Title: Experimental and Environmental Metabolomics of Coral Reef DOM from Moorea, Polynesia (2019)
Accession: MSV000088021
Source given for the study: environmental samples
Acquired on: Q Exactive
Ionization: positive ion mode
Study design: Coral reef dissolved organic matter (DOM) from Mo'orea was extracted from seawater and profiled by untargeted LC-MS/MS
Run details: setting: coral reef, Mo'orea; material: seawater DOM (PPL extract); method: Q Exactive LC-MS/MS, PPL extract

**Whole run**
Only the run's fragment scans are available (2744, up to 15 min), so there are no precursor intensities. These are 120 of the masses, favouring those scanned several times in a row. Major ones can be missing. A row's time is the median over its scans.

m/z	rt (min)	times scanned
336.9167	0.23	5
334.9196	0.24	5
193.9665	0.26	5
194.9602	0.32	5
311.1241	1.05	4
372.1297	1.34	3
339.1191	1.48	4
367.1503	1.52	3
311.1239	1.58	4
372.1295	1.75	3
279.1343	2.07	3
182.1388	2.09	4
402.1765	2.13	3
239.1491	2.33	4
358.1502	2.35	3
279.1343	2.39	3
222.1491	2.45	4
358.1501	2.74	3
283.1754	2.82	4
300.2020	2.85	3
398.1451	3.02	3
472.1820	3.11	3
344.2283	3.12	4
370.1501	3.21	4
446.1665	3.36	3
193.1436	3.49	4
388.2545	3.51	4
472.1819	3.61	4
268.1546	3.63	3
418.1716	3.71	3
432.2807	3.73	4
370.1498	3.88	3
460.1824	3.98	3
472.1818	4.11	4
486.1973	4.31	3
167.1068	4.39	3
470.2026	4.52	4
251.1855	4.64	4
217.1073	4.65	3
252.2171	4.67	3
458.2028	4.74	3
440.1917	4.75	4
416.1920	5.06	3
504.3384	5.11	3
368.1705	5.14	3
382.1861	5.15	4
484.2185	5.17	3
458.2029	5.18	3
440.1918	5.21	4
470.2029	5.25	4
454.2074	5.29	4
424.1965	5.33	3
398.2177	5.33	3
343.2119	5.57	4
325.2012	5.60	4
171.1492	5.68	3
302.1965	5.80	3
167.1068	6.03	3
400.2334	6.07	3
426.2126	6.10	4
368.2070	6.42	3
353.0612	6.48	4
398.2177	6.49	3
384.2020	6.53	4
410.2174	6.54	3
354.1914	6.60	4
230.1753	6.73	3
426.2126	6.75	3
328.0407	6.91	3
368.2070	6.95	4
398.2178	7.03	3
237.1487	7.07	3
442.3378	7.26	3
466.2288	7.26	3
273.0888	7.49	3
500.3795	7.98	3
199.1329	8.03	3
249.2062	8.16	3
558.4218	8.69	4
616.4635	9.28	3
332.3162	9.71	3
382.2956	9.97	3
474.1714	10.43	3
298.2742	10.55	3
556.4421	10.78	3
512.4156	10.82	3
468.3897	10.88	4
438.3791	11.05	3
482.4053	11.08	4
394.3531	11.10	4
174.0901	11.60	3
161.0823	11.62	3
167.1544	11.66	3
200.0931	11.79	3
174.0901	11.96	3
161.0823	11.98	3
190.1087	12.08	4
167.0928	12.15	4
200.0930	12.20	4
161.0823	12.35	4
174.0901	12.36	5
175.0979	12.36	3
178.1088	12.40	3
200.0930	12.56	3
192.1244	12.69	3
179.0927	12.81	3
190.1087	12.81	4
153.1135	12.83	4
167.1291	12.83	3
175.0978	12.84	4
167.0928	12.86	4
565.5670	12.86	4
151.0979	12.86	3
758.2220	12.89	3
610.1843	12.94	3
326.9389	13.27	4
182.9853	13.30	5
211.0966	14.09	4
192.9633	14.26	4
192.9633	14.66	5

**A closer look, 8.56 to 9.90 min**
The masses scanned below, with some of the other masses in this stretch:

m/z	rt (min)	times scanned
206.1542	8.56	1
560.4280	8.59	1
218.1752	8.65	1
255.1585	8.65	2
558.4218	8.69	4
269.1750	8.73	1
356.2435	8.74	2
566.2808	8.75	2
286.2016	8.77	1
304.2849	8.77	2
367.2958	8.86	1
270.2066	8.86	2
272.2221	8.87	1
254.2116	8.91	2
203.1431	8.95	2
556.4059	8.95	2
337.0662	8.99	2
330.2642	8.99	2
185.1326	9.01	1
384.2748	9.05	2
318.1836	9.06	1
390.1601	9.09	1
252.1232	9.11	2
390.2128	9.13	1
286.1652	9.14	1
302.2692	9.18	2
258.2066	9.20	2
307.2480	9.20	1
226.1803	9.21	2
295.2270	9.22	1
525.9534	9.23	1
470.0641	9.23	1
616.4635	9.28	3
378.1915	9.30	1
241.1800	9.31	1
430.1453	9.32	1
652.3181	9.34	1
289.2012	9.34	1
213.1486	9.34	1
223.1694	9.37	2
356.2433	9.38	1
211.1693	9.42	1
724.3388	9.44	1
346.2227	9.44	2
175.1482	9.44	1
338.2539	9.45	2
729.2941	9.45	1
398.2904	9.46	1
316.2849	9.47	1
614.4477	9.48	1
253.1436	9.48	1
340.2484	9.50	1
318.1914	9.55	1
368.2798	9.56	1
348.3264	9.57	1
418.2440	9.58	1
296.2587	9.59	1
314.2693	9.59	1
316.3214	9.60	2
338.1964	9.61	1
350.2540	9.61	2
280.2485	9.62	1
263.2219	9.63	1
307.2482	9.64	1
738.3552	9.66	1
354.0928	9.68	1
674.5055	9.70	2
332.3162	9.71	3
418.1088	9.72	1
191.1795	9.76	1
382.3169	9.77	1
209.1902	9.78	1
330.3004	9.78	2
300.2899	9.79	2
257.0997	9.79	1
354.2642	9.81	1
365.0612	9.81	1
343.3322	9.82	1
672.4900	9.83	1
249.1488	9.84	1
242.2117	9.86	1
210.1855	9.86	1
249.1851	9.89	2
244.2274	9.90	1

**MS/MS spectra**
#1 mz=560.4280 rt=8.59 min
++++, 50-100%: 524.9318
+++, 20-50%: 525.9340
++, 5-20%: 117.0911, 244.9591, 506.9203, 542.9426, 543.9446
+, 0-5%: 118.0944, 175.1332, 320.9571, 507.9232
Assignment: Tentative composition C27H60NO10+. What was isolated is the M+2 isotope of that ion.

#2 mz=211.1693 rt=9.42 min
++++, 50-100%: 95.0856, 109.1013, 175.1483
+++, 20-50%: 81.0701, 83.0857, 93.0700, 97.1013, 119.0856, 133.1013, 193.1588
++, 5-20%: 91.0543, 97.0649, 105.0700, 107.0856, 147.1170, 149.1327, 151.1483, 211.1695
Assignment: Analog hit: 3-hydroxylauric acid | CCCCCCCCCC(O)CC(=O)O | [M+H-H2O]+ | delta +12.0000 | +C. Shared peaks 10, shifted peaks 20. That gives C13H23O2+. Treat the relationship as a lead only.
Annotated peaks:
211.1695 = C13H23O2+ precursor
193.1588 = C13H21O+ loss of H2O
175.1483 = C13H19+ loss of 2 H2O
151.1483 = C11H19+ loss of C2H4O2
149.1327 = C11H17+ loss of C2H6O2
147.1170 = C11H15+
133.1013 = C10H13+
109.1013 = C8H13+ loss of C5H10O2
107.0856 = C8H11+ loss of C5H12O2
105.0700 = C8H9+
97.1013 = C7H13+ loss of C6H10O2
97.0649 = C6H9O+ loss of C7H14O
95.0856 = C7H11+ loss of C6H12O2
93.0700 = C7H9+ loss of C6H14O2
91.0543 = C7H7+
83.0857 = C6H11+ loss of C7H12O2
81.0701 = C6H9+ loss of C7H14O2

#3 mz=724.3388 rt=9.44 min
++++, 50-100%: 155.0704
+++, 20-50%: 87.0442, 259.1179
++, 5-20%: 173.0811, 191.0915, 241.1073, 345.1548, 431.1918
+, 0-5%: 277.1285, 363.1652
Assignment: C32H54NO17+; most likely C32H50O17 as [M+NH4]+. No structure assigned. Class: Carboxylic acids and derivatives.
Structure candidates for C32H50O17 [M+NH4]+, most likely first:
CC(O)CC(=O)OC(C)CC(=O)OC(C)CC(=O)OC(C)CC(=O)OC(C)CC(=O)OC(C)CC(=O)OC(C)CC(=O)OC(C)CC(=O)O (in silico) 24%
none of these 76%
Annotated peaks:
431.1918 = C20H31O10+
345.1548 = C16H25O8+
277.1285 = C12H21O7+
259.1179 = C12H19O6+
241.1073 = C12H17O5+
191.0915 = C8H15O5+
173.0811 = C8H13O4+
155.0704 = C8H11O3+
87.0442 = C4H7O2+

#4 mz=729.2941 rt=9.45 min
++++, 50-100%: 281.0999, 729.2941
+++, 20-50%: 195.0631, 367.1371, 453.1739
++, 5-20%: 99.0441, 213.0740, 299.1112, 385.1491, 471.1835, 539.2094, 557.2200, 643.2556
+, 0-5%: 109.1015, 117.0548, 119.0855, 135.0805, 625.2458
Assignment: Comes out with scan 3, and the two masses fit one molecule, C32H50O17, as [M+NH4]+ there and [M+Na]+ here. So this ion is probably C32H50NaO17+.
Structure candidates for C32H50O17 [M+Na]+, most likely first:
CC(O)CC(=O)OC(C)CC(=O)OC(C)CC(=O)OC(C)CC(=O)OC(C)CC(=O)OC(C)CC(=O)OC(C)CC(=O)OC(C)CC(=O)O (in silico) 23%
none of these 77%
Annotated peaks:
729.2941 = C32H50NaO17+ precursor
625.2458 = C28H42NaO14+ loss of C4H8O3
557.2200 = C24H38NaO13+ loss of C8H12O4
539.2094 = C24H36NaO12+ loss of C8H14O5
471.1835 = C20H32NaO11+
453.1739 = C20H30NaO10+
385.1491 = C18H25O9+
367.1371 = C16H24NaO8+
299.1112 = C12H20NaO7+
281.0999 = C12H18NaO6+
213.0740 = C8H14NaO5+
195.0631 = C8H12NaO4+
135.0805 = C9H11O+
117.0548 = C5H9O3+
109.1015 = C8H13+
99.0441 = C5H7O2+

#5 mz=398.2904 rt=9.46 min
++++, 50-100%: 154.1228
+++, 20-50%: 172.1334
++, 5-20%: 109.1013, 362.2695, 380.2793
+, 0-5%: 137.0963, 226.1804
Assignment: C22H40NO5+; most likely C22H39NO5 as [M+H]+. No structure assigned. Class: Fatty Acyls.
Structure candidates for C22H39NO5 [M+H]+, most likely first:
O=C(O)CCCCCCCCCCCC(=O)NCC1(CC(=O)O)CCCCC1 (in silico) 10%
none of these 90%
Annotated peaks:
380.2793 = C22H38NO4+ loss of H2O
362.2695 = C22H36NO3+ loss of 2 H2O
172.1334 = C9H18NO2+
154.1228 = C9H16NO+
109.1013 = C8H13+

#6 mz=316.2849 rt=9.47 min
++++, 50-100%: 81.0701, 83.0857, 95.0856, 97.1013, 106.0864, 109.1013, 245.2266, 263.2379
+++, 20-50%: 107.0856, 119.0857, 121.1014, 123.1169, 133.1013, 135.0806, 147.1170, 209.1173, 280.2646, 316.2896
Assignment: Ion formula C18H38NO3+; adduct and structure open.
Annotated peaks:
280.2646 = C18H34NO+ loss of 2 H2O
263.2379 = C18H31O+ loss of 2 H2O + NH3
245.2266 = C18H29+
147.1170 = C11H15+
135.0806 = C9H11O+
133.1013 = C10H13+
123.1169 = C9H15+
121.1014 = C9H13+
119.0857 = C9H11+
109.1013 = C8H13+
107.0856 = C8H11+
97.1013 = C7H13+
95.0856 = C7H11+
83.0857 = C6H11+
81.0701 = C6H9+

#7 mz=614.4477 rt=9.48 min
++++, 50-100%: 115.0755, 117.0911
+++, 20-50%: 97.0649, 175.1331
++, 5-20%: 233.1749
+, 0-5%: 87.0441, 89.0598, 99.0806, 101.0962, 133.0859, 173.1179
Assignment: C30H64NO11+; most likely C30H60O11 as [M+NH4]+. No structure assigned. Class: Organooxygen compounds.
Structure candidates for C30H60O11 [M+NH4]+, most likely first:
CC(O)COC(C)COC(C)COC(C)COC(C)COC(C)COC(C)COC(C)COC(C)COCC1CO1 (in silico) 14%
CC(CO)OCC(C)OCC(C)OCC(C)OCC(C)OCC(C)OCC(C)OCC(C)OCC(C)OCC1CO1 (in silico) 3%
none of these 83%
Annotated peaks:
233.1749 = C12H25O4+
175.1331 = C9H19O3+
133.0859 = C6H13O3+
117.0911 = C6H13O2+
115.0755 = C6H11O2+
99.0806 = C6H11O+
97.0649 = C6H9O+
89.0598 = C4H9O2+

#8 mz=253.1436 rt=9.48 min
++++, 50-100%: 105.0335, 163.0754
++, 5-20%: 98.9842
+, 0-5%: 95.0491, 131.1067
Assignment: C14H21O4+; most likely C14H20O4 as [M+H]+. No structure assigned. Class: Benzene and substituted derivatives.
Structure candidates for C14H20O4 [M+H]+, most likely first:
1-(1-methoxypropan-2-yloxy)propan-2-yl benzoate, COCC(C)OCC(C)OC(=O)c1ccccc1 9%
3-(3-methoxypropoxy)propyl benzoate, COCCCOCCCOC(=O)c1ccccc1 7%
2-(2-methoxypropoxy)propyl benzoate, COC(C)COC(C)COC(=O)c1ccccc1 5%
none of these 79%
Annotated peaks:
163.0754 = C10H11O2+ loss of C4H10O2
105.0335 = C7H5O+ loss of C7H16O3
95.0491 = C6H7O+ loss of C8H14O3

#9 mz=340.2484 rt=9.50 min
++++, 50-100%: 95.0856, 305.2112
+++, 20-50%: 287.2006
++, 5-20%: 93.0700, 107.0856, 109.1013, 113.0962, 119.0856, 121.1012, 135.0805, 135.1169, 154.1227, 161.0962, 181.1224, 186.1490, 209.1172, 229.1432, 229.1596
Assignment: Ion formula C19H34NO4+; adduct and structure open.
Annotated peaks:
305.2112 = C19H29O3+ loss of H2O + NH3
287.2006 = C19H27O2+ loss of 2 H2O + NH3
229.1596 = C16H21O+
229.1432 = C12H21O4+ loss of C7H13N
209.1172 = C12H17O3+ loss of C7H17NO
186.1490 = C10H20NO2+ loss of C9H14O2
181.1224 = C11H17O2+ loss of C8H17NO2
161.0962 = C11H13O+
154.1227 = C9H16NO+ loss of C10H18O3
135.1169 = C10H15+
135.0805 = C9H11O+
121.1012 = C9H13+
119.0856 = C9H11+
113.0962 = C7H13O+
109.1013 = C8H13+
107.0856 = C8H11+
95.0856 = C7H11+
93.0700 = C7H9+

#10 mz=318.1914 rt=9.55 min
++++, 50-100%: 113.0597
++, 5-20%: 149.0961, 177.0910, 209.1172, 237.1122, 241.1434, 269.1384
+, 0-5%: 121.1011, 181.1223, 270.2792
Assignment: C15H28NO6+; most likely C15H24O6 as [M+NH4]+. No structure assigned.
Annotated peaks:
269.1384 = C14H21O5+
241.1434 = C13H21O4+ loss of C2H7NO2
237.1122 = C13H17O4+
209.1172 = C12H17O3+
181.1223 = C11H17O2+ loss of C4H11NO4
149.0961 = C10H13O+
121.1011 = C9H13+ loss of C6H15NO6
113.0597 = C6H9O2+

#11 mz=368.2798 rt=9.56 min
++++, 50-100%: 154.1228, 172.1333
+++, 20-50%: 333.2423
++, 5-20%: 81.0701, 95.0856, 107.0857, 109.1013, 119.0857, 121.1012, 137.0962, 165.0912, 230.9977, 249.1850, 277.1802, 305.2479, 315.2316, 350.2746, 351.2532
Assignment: Ion formula C21H38NO4+; adduct and structure open.
Annotated peaks:
351.2532 = C21H35O4+ loss of NH3
333.2423 = C21H33O3+ loss of H2O + NH3
315.2316 = C21H31O2+ loss of 2 H2O + NH3
305.2479 = C20H33O2+ loss of CH5NO2
249.1850 = C16H25O2+ loss of C5H13NO2
172.1333 = C9H18NO2+ loss of C12H20O2
165.0912 = C10H13O2+
154.1228 = C9H16NO+
137.0962 = C9H13O+
121.1012 = C9H13+
119.0857 = C9H11+
109.1013 = C8H13+
107.0857 = C8H11+
95.0856 = C7H11+
81.0701 = C6H9+

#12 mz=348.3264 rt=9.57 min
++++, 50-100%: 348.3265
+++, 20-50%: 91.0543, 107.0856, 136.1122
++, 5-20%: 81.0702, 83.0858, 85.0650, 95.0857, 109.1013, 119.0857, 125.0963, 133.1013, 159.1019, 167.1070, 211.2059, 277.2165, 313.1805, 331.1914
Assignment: Ion formula C23H42NO+; adduct and structure open. Class: Benzene and substituted derivatives.
Annotated peaks:
348.3265 = C23H42NO+ precursor
211.2059 = C14H27O+ loss of C9H15N
136.1122 = C9H14N+
133.1013 = C10H13+
125.0963 = C8H13O+
119.0857 = C9H11+
109.1013 = C8H13+
107.0856 = C8H11+
95.0857 = C7H11+
91.0543 = C7H7+
85.0650 = C5H9O+
83.0858 = C6H11+
81.0702 = C6H9+

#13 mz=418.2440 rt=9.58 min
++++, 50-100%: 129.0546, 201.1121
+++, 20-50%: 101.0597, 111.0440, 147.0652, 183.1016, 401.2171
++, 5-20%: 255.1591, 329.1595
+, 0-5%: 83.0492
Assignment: Formula C20H32O8, ion [M+NH4]+. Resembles (AA-BD)2 cylic (C1CCC(=O)OCCCCOC(=O)CCCCC(=O)OCCCCOC(=O)C1) but not peak for peak; possibly an isomer.
Annotated peaks:
401.2171 = C20H33O8+ loss of NH3
255.1591 = C14H23O4+ loss of C6H13NO4
201.1121 = C10H17O4+
183.1016 = C10H15O3+
147.0652 = C6H11O4+
129.0546 = C6H9O3+
111.0440 = C6H7O2+
101.0597 = C5H9O2+
83.0492 = C5H7O+

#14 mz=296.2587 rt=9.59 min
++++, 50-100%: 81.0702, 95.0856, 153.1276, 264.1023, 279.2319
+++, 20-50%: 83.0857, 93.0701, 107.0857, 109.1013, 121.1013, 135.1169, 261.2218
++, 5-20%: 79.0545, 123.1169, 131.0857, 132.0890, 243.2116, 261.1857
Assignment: Ion formula C18H34NO2+; adduct and structure open.
Annotated peaks:
279.2319 = C18H31O2+ loss of NH3
261.2218 = C18H29O+ loss of H2O + NH3
243.2116 = C18H27+ loss of 2 H2O + NH3
153.1276 = C10H17O+ loss of C8H17NO
135.1169 = C10H15+ loss of C8H19NO2
131.0857 = C10H11+
123.1169 = C9H15+ loss of C9H19NO2
121.1013 = C9H13+ loss of C9H21NO2
109.1013 = C8H13+ loss of C10H21NO2
107.0857 = C8H11+ loss of C10H23NO2
95.0856 = C7H11+
93.0701 = C7H9+
83.0857 = C6H11+
81.0702 = C6H9+
79.0545 = C6H7+

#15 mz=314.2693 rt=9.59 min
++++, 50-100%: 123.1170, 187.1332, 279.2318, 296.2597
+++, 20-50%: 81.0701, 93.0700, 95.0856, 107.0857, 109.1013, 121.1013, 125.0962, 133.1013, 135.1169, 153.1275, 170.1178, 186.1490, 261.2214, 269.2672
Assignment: Ion formula C18H36NO3+; adduct and structure open. Class: Fatty Acyls.
Annotated peaks:
296.2597 = C18H34NO2+ loss of H2O
279.2318 = C18H31O2+ loss of H2O + NH3
261.2214 = C18H29O+ loss of 2 H2O + NH3
187.1332 = C10H19O3+ loss of C8H17N
186.1490 = C10H20NO2+ loss of C8H16O
170.1178 = C9H16NO2+ loss of C9H20O
153.1275 = C10H17O+ loss of C8H19NO2
135.1169 = C10H15+
133.1013 = C10H13+
125.0962 = C8H13O+ loss of C10H23NO2
123.1170 = C9H15+ loss of C9H21NO3
121.1013 = C9H13+
109.1013 = C8H13+
107.0857 = C8H11+
95.0856 = C7H11+
93.0700 = C7H9+
81.0701 = C6H9+

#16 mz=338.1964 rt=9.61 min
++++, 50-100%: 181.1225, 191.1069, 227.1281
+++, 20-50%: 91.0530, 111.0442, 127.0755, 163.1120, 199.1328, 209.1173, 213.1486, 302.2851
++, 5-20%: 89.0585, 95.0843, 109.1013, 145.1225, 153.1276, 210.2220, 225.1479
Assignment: C18H28NO5+; most likely C18H24O5 as [M+NH4]+. No structure assigned.
Annotated peaks:
227.1281 = C12H19O4+ loss of C6H9NO
225.1479 = C13H21O3+ loss of C5H7NO2
213.1486 = C12H21O3+ loss of C6H7NO2
209.1173 = C12H17O3+ loss of C6H11NO2
199.1328 = C11H19O3+ loss of C7H9NO2
191.1069 = C12H15O2+ loss of C6H13NO3
181.1225 = C11H17O2+ loss of C7H11NO3
163.1120 = C11H15O+ loss of C7H13NO4
153.1276 = C10H17O+ loss of C8H11NO4
145.1225 = C8H17O2+ loss of C10H11NO3
127.0755 = C7H11O2+
111.0442 = C6H7O2+
109.1013 = C8H13+

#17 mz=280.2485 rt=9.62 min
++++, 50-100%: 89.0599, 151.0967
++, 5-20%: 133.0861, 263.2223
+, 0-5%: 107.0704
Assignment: C14H34NO4+; most likely C14H30O4 as [M+NH4]+. No structure assigned. Class: Organooxygen compounds.
Structure candidates for C14H30O4 [M+NH4]+, most likely first:
2-[2-(2-octoxyethoxy)ethoxy]ethanol, CCCCCCCCOCCOCCOCCO 43%
none of these 57%
Annotated peaks:
263.2223 = C14H31O4+ loss of NH3
151.0967 = C6H15O4+ loss of C8H19N
107.0704 = C4H11O3+ loss of C10H23NO

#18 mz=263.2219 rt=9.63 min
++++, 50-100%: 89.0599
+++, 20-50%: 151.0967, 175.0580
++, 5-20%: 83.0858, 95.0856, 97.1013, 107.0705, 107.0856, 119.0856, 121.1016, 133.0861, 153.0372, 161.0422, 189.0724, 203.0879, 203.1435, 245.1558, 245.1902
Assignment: Elutes with scan 17, and together they fit one molecule, C14H30O4, as [M+NH4]+ there and [M+H]+ here. Tentatively 2-[2-(2-octoxyethoxy)ethoxy]ethanol, CCCCCCCCOCCOCCOCCO or a related isomer (C14H30O4, [M+H]+). Class: Organooxygen compounds.
Structure candidates for C14H30O4 [M+H]+, most likely first:
2-[2-(2-octoxyethoxy)ethoxy]ethanol, CCCCCCCCOCCOCCOCCO 14%
none of these 86%
Annotated peaks:
151.0967 = C6H15O4+ loss of C8H16
121.1016 = C9H13+
119.0856 = C9H11+
107.0856 = C8H11+
107.0705 = C4H11O3+ loss of C10H20O
97.1013 = C7H13+
95.0856 = C7H11+
83.0858 = C6H11+

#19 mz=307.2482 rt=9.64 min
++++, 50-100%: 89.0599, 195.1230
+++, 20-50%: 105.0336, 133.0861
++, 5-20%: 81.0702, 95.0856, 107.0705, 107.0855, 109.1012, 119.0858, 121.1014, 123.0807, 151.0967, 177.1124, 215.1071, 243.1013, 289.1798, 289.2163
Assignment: C16H35O5+; most likely C16H34O5 as [M+H]+. No structure assigned. Class: Organooxygen compounds.
Structure candidates for C16H34O5 [M+H]+, most likely first:
CCCCCCCCOCCOCCOCCOCCO 28%
none of these 72%
Annotated peaks:
195.1230 = C8H19O5+ loss of C8H16
177.1124 = C8H17O4+ loss of C8H18O
151.0967 = C6H15O4+ loss of C10H20O
133.0861 = C6H13O3+ loss of C10H22O2
123.0807 = C8H11O+
121.1014 = C9H13+
119.0858 = C9H11+
109.1012 = C8H13+
107.0855 = C8H11+
107.0705 = C4H11O3+
95.0856 = C7H11+
89.0599 = C4H9O2+
81.0702 = C6H9+

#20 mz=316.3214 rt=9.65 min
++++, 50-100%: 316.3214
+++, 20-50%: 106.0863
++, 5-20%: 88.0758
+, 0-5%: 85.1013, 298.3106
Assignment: Ion formula C19H42NO2+; adduct and structure open.
Annotated peaks:
316.3214 = C19H42NO2+ precursor
298.3106 = C19H40NO+ loss of H2O
85.1013 = C6H13+

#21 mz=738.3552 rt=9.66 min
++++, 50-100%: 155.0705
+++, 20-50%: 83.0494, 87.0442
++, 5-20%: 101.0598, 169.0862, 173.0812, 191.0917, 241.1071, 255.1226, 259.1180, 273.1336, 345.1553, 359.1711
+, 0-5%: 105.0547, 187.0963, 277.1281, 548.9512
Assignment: C33H56NO17+; most likely C33H52O17 as [M+NH4]+. No structure assigned. Class: Carboxylic acids and derivatives.
Annotated peaks:
359.1711 = C17H27O8+
345.1553 = C16H25O8+
277.1281 = C12H21O7+
273.1336 = C13H21O6+
259.1180 = C12H19O6+
255.1226 = C13H19O5+
241.1071 = C12H17O5+
191.0917 = C8H15O5+
173.0812 = C8H13O4+
169.0862 = C9H13O3+
155.0705 = C8H11O3+
101.0598 = C5H9O2+
87.0442 = C4H7O2+
83.0494 = C5H7O+

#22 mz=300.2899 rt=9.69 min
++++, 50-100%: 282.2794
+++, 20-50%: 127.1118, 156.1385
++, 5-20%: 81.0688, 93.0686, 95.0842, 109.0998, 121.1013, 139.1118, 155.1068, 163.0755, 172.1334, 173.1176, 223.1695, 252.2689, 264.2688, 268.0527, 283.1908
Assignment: Ion formula C18H38NO2+; adduct and structure open.
Annotated peaks:
282.2794 = C18H36NO+ loss of H2O
264.2688 = C18H34N+ loss of 2 H2O
252.2689 = C17H34N+ loss of CH4O2
172.1334 = C9H18NO2+ loss of C9H20
156.1385 = C9H18NO+ loss of C9H20O
155.1068 = C9H15O2+
139.1118 = C9H15O+
127.1118 = C8H15O+ loss of C10H23NO
121.1013 = C9H13+

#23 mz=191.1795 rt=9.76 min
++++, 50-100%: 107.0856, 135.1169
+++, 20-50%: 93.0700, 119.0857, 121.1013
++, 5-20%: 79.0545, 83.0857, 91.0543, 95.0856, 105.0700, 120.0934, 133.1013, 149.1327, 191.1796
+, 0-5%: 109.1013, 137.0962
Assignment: Ion formula C14H23+; adduct and structure open.
Annotated peaks:
191.1796 = C14H23+ precursor
149.1327 = C11H17+ loss of C3H6
135.1169 = C10H15+ loss of C4H8
133.1013 = C10H13+ loss of C4H10
121.1013 = C9H13+ loss of C5H10
119.0857 = C9H11+ loss of C5H12
109.1013 = C8H13+ loss of C6H10
107.0856 = C8H11+ loss of C6H12
105.0700 = C8H9+ loss of C6H14
95.0856 = C7H11+ loss of C7H12
93.0700 = C7H9+ loss of C7H14
91.0543 = C7H7+ loss of C7H16
83.0857 = C6H11+ loss of C8H12
79.0545 = C6H7+ loss of C8H16

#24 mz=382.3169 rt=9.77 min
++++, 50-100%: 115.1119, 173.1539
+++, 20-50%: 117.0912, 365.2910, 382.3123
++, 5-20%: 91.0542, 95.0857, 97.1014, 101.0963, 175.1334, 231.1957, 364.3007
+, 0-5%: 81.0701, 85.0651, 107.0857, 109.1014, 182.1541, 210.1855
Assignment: C19H44NO6+; most likely C19H40O6 as [M+NH4]+. No structure assigned. Class: Organooxygen compounds.
Structure candidates for C19H40O6 [M+NH4]+, most likely first:
5,8,11,14-tetramethyl-4,7,10,13,16-pentaoxaicosan-2-ol, CCCCOCC(C)OCC(C)OCC(C)OCC(C)OCC(C)O 47%
CCCCOC(C)COC(C)COC(C)COC(C)COC(C)CO 11%
CC(C)COC(C)COC(C)COC(C)COC(C)COC(C)CO 9%
none of these 33%
Annotated peaks:
382.3123 = C19H44NO6+ precursor
365.2910 = C19H41O6+ loss of NH3
182.1541 = C11H20NO+
175.1334 = C9H19O3+
173.1539 = C10H21O2+
117.0912 = C6H13O2+
115.1119 = C7H15O+
109.1014 = C8H13+
101.0963 = C6H13O+
97.1014 = C7H13+
95.0857 = C7H11+
91.0542 = C7H7+
81.0701 = C6H9+

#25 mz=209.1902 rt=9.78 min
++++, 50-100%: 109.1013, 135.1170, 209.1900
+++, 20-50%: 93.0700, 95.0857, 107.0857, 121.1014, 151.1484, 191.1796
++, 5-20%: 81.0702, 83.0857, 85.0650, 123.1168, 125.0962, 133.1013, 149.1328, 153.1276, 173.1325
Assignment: Ion formula C14H25O+; adduct and structure open.
Annotated peaks:
209.1900 = C14H25O+ precursor
191.1796 = C14H23+ loss of H2O
153.1276 = C10H17O+ loss of C4H8
151.1484 = C11H19+ loss of C3H6O
149.1328 = C11H17+ loss of C3H8O
135.1170 = C10H15+ loss of C4H10O
125.0962 = C8H13O+ loss of C6H12
123.1168 = C9H15+ loss of C5H10O
121.1014 = C9H13+ loss of C5H12O
109.1013 = C8H13+ loss of C6H12O
107.0857 = C8H11+ loss of C6H14O
95.0857 = C7H11+ loss of C7H14O
93.0700 = C7H9+ loss of C7H16O
85.0650 = C5H9O+ loss of C9H16
83.0857 = C6H11+ loss of C8H14O
81.0702 = C6H9+ loss of C8H16O

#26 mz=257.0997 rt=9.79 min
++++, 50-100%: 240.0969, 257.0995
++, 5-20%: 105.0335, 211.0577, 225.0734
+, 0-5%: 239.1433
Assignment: C16H17OS+; most likely C16H16OS as [M+H]+. No structure assigned.
Structure candidates for C16H16OS [M+H]+, most likely first:
3-ethyl-8-methyl-6H-benzo[c]thiochromene 5-oxide, CCc1ccc2c(c1)S(=O)Cc1cc(C)ccc1-2 4%
2,9,9-trimethylthioxanthene 10-oxide, Cc1ccc2c(c1)C(C)(C)c1ccccc1S2=O 3%
CCc1ccc2c(c1)S(=O)c1cc(CC)ccc1-2 (in silico) 3%
none of these 90%
Annotated peaks:
257.0995 = C16H17OS+ precursor
240.0969 = C16H16S+•
225.0734 = C15H13S+ loss of CH4O
211.0577 = C14H11S+ loss of C2H6O
105.0335 = C7H5O+ loss of C9H12S

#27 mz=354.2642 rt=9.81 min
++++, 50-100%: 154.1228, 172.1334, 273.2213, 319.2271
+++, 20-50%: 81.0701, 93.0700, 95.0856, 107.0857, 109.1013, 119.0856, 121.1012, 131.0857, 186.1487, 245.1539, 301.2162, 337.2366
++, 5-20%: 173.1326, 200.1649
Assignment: Ion formula C20H36NO4+; adduct and structure open.
Annotated peaks:
319.2271 = C20H31O3+ loss of H2O + NH3
301.2162 = C20H29O2+ loss of 2 H2O + NH3
273.2213 = C19H29O+
200.1649 = C11H22NO2+ loss of C9H14O2
186.1487 = C10H20NO2+ loss of C10H16O2
173.1326 = C13H17+
172.1334 = C9H18NO2+ loss of C11H18O2
154.1228 = C9H16NO+
131.0857 = C10H11+
121.1012 = C9H13+
119.0856 = C9H11+
109.1013 = C8H13+
107.0857 = C8H11+
95.0856 = C7H11+
93.0700 = C7H9+
81.0701 = C6H9+

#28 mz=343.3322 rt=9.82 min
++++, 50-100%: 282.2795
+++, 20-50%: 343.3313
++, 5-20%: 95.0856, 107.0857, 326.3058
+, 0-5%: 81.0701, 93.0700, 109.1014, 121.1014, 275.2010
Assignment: C20H43N2O2+; most likely C20H42N2O2 as [M+H]+. No structure assigned.
Annotated peaks:
343.3313 = C20H43N2O2+ precursor
326.3058 = C20H40NO2+ loss of NH3
282.2795 = C18H36NO+ loss of C2H7NO
121.1014 = C9H13+
107.0857 = C8H11+
95.0856 = C7H11+
81.0701 = C6H9+

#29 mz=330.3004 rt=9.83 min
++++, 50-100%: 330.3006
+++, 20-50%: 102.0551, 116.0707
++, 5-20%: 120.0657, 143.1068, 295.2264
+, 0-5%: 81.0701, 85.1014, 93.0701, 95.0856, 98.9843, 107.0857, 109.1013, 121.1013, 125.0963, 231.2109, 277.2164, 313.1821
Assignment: Ion formula C19H40NO3+; adduct and structure open.
Annotated peaks:
330.3006 = C19H40NO3+ precursor
231.2109 = C17H27+
143.1068 = C8H15O2+ loss of C11H25NO
125.0963 = C8H13O+
121.1013 = C9H13+
120.0657 = C4H10NO3+
116.0707 = C5H10NO2+
109.1013 = C8H13+
107.0857 = C8H11+
102.0551 = C4H8NO2+
95.0856 = C7H11+
93.0701 = C7H9+
85.1014 = C6H13+
81.0701 = C6H9+

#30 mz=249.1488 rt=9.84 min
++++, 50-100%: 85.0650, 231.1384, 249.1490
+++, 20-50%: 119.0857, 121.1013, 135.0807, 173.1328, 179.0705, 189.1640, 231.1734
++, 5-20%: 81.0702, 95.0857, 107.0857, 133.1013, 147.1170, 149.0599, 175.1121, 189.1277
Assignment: Ion formula C15H21O3+; adduct and structure open.
Annotated peaks:
249.1490 = C15H21O3+ precursor
231.1384 = C15H19O2+ loss of H2O
189.1277 = C13H17O+ loss of C2H4O2
179.0705 = C10H11O3+ loss of C5H10
175.1121 = C12H15O+ loss of C3H6O2
173.1328 = C13H17+ loss of C2H4O3
149.0599 = C9H9O2+ loss of C6H12O
147.1170 = C11H15+ loss of C4H6O3
135.0807 = C9H11O+ loss of C6H10O2
133.1013 = C10H13+ loss of C5H8O3
121.1013 = C9H13+ loss of C6H8O3
119.0857 = C9H11+ loss of C6H10O3
107.0857 = C8H11+ loss of C7H10O3
95.0857 = C7H11+ loss of C8H10O3
85.0650 = C5H9O+ loss of C10H12O2
81.0702 = C6H9+ loss of C9H12O3

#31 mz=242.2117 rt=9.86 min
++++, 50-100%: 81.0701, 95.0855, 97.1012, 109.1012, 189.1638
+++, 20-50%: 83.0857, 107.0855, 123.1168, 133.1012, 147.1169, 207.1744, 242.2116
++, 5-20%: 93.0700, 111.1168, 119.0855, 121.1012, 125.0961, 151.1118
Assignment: Ion formula C14H28NO2+; adduct and structure open.
Annotated peaks:
242.2116 = C14H28NO2+ precursor
207.1744 = C14H23O+ loss of H2O + NH3
189.1638 = C14H21+ loss of 2 H2O + NH3
147.1169 = C11H15+
133.1012 = C10H13+
125.0961 = C8H13O+ loss of C6H15NO
123.1168 = C9H15+ loss of C5H13NO2
121.1012 = C9H13+
119.0855 = C9H11+
111.1168 = C8H15+ loss of C6H13NO2
109.1012 = C8H13+ loss of C6H15NO2
107.0855 = C8H11+
97.1012 = C7H13+ loss of C7H15NO2
95.0855 = C7H11+ loss of C7H17NO2
93.0700 = C7H9+
83.0857 = C6H11+ loss of C8H17NO2
81.0701 = C6H9+ loss of C8H19NO2

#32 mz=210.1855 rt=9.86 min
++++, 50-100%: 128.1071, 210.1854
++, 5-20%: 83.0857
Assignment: C13H24NO+; most likely C13H23NO as [M+H]+. No structure assigned.
Annotated peaks:
210.1854 = C13H24NO+ precursor
128.1071 = C7H14NO+ loss of C6H10
83.0857 = C6H11+ loss of C7H13NO

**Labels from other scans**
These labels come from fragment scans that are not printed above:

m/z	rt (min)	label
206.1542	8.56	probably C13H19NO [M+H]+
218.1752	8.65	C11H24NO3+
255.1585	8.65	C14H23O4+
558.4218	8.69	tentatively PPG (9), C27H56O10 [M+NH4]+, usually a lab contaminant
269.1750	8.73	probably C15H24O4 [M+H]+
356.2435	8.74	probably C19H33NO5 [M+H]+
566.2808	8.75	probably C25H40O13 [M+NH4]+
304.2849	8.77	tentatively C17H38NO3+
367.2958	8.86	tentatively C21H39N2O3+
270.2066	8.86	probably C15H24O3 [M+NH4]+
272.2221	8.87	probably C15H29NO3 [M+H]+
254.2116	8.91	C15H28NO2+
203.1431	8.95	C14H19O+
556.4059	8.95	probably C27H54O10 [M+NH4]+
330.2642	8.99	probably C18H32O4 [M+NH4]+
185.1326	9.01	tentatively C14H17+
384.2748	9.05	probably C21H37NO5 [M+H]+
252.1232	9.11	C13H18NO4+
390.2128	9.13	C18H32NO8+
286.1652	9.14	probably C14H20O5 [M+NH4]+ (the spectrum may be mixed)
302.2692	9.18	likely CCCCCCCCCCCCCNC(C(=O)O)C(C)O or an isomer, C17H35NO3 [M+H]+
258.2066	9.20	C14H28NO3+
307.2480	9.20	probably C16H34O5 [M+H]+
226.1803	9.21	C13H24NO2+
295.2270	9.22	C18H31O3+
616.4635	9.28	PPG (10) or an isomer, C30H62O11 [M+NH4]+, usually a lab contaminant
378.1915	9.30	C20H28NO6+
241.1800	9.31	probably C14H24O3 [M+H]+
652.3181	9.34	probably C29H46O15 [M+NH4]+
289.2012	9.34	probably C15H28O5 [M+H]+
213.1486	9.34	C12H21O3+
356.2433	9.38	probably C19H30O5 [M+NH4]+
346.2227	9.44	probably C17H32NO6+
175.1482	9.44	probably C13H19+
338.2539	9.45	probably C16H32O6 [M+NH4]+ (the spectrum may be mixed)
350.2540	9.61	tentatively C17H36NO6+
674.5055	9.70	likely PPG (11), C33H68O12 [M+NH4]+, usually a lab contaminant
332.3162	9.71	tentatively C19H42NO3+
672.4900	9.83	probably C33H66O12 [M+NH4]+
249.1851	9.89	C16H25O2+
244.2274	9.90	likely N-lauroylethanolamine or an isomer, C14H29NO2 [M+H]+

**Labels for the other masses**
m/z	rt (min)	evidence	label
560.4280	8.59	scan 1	perhaps an isotope peak of C27H60NO10+
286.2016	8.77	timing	probably [M+NH4]+ of the molecule that gives 269.1750 (C15H24O4)
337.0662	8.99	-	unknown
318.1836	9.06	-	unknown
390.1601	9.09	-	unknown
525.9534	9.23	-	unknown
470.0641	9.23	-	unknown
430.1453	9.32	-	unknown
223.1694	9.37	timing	probably [M+H-H2O]+ of the molecule that gives 241.1800 (C14H24O3)
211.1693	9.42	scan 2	C13H23O2+
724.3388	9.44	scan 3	probably C32H50O17 [M+NH4]+
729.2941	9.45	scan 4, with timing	probably [M+Na]+ of the molecule that gives 724.3388 (C32H50O17)
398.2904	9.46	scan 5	probably C22H39NO5 [M+H]+
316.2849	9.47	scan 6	C18H38NO3+
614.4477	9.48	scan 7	probably C30H60O11 [M+NH4]+
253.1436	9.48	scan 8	probably C14H20O4 [M+H]+
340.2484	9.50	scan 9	C19H34NO4+
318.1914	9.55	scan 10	probably C15H24O6 [M+NH4]+
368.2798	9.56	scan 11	C21H38NO4+
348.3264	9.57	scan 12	C23H42NO+
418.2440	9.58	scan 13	tentatively (AA-BD)2 cylic or an isomer, C20H32O8 [M+NH4]+, usually a lab contaminant
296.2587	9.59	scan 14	C18H34NO2+
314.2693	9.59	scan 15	C18H36NO3+
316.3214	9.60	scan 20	C19H42NO2+
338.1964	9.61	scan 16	probably C18H24O5 [M+NH4]+
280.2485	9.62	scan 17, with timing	probably [M+NH4]+ of the molecule that gives 263.2219 (tentatively 2-[2-(2-octoxyethoxy)ethoxy]ethanol or an isomer), usually a lab contaminant
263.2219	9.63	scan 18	tentatively 2-[2-(2-octoxyethoxy)ethoxy]ethanol or an isomer, C14H30O4 [M+H]+, usually a lab contaminant
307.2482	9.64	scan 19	probably C16H34O5 [M+H]+
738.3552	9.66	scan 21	probably C33H52O17 [M+NH4]+
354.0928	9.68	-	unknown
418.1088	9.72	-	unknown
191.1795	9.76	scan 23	C14H23+
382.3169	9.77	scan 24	probably C19H40O6 [M+NH4]+
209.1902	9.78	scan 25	C14H25O+
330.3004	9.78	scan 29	C19H40NO3+
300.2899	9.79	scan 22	C18H38NO2+
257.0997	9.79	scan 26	probably C16H16OS [M+H]+
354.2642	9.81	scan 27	C20H36NO4+
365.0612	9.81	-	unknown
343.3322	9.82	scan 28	probably C20H42N2O2 [M+H]+
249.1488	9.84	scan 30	C15H21O3+
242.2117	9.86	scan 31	C14H28NO2+
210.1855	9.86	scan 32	probably C13H23NO [M+H]+

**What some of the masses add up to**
- At 8.73 min, 2 masses probably come from one molecule, C15H24O4: 269.1750 [M+H]+ and 286.2016 [M+NH4]+.
- At 9.31 min, 2 masses probably come from one molecule, C14H24O3: 241.1800 [M+H]+ and 223.1694 [M+H-H2O]+.
- At 9.44 min, 2 masses probably come from one molecule, C32H50O17: 724.3388 [M+NH4]+ and 729.2941 [M+Na]+.
- At 9.63 min, 2 masses probably come from one molecule, tentatively 2-[2-(2-octoxyethoxy)ethoxy]ethanol or an isomer (C14H30O4), usually a lab contaminant: 263.2219 [M+H]+ and 280.2485 [M+NH4]+.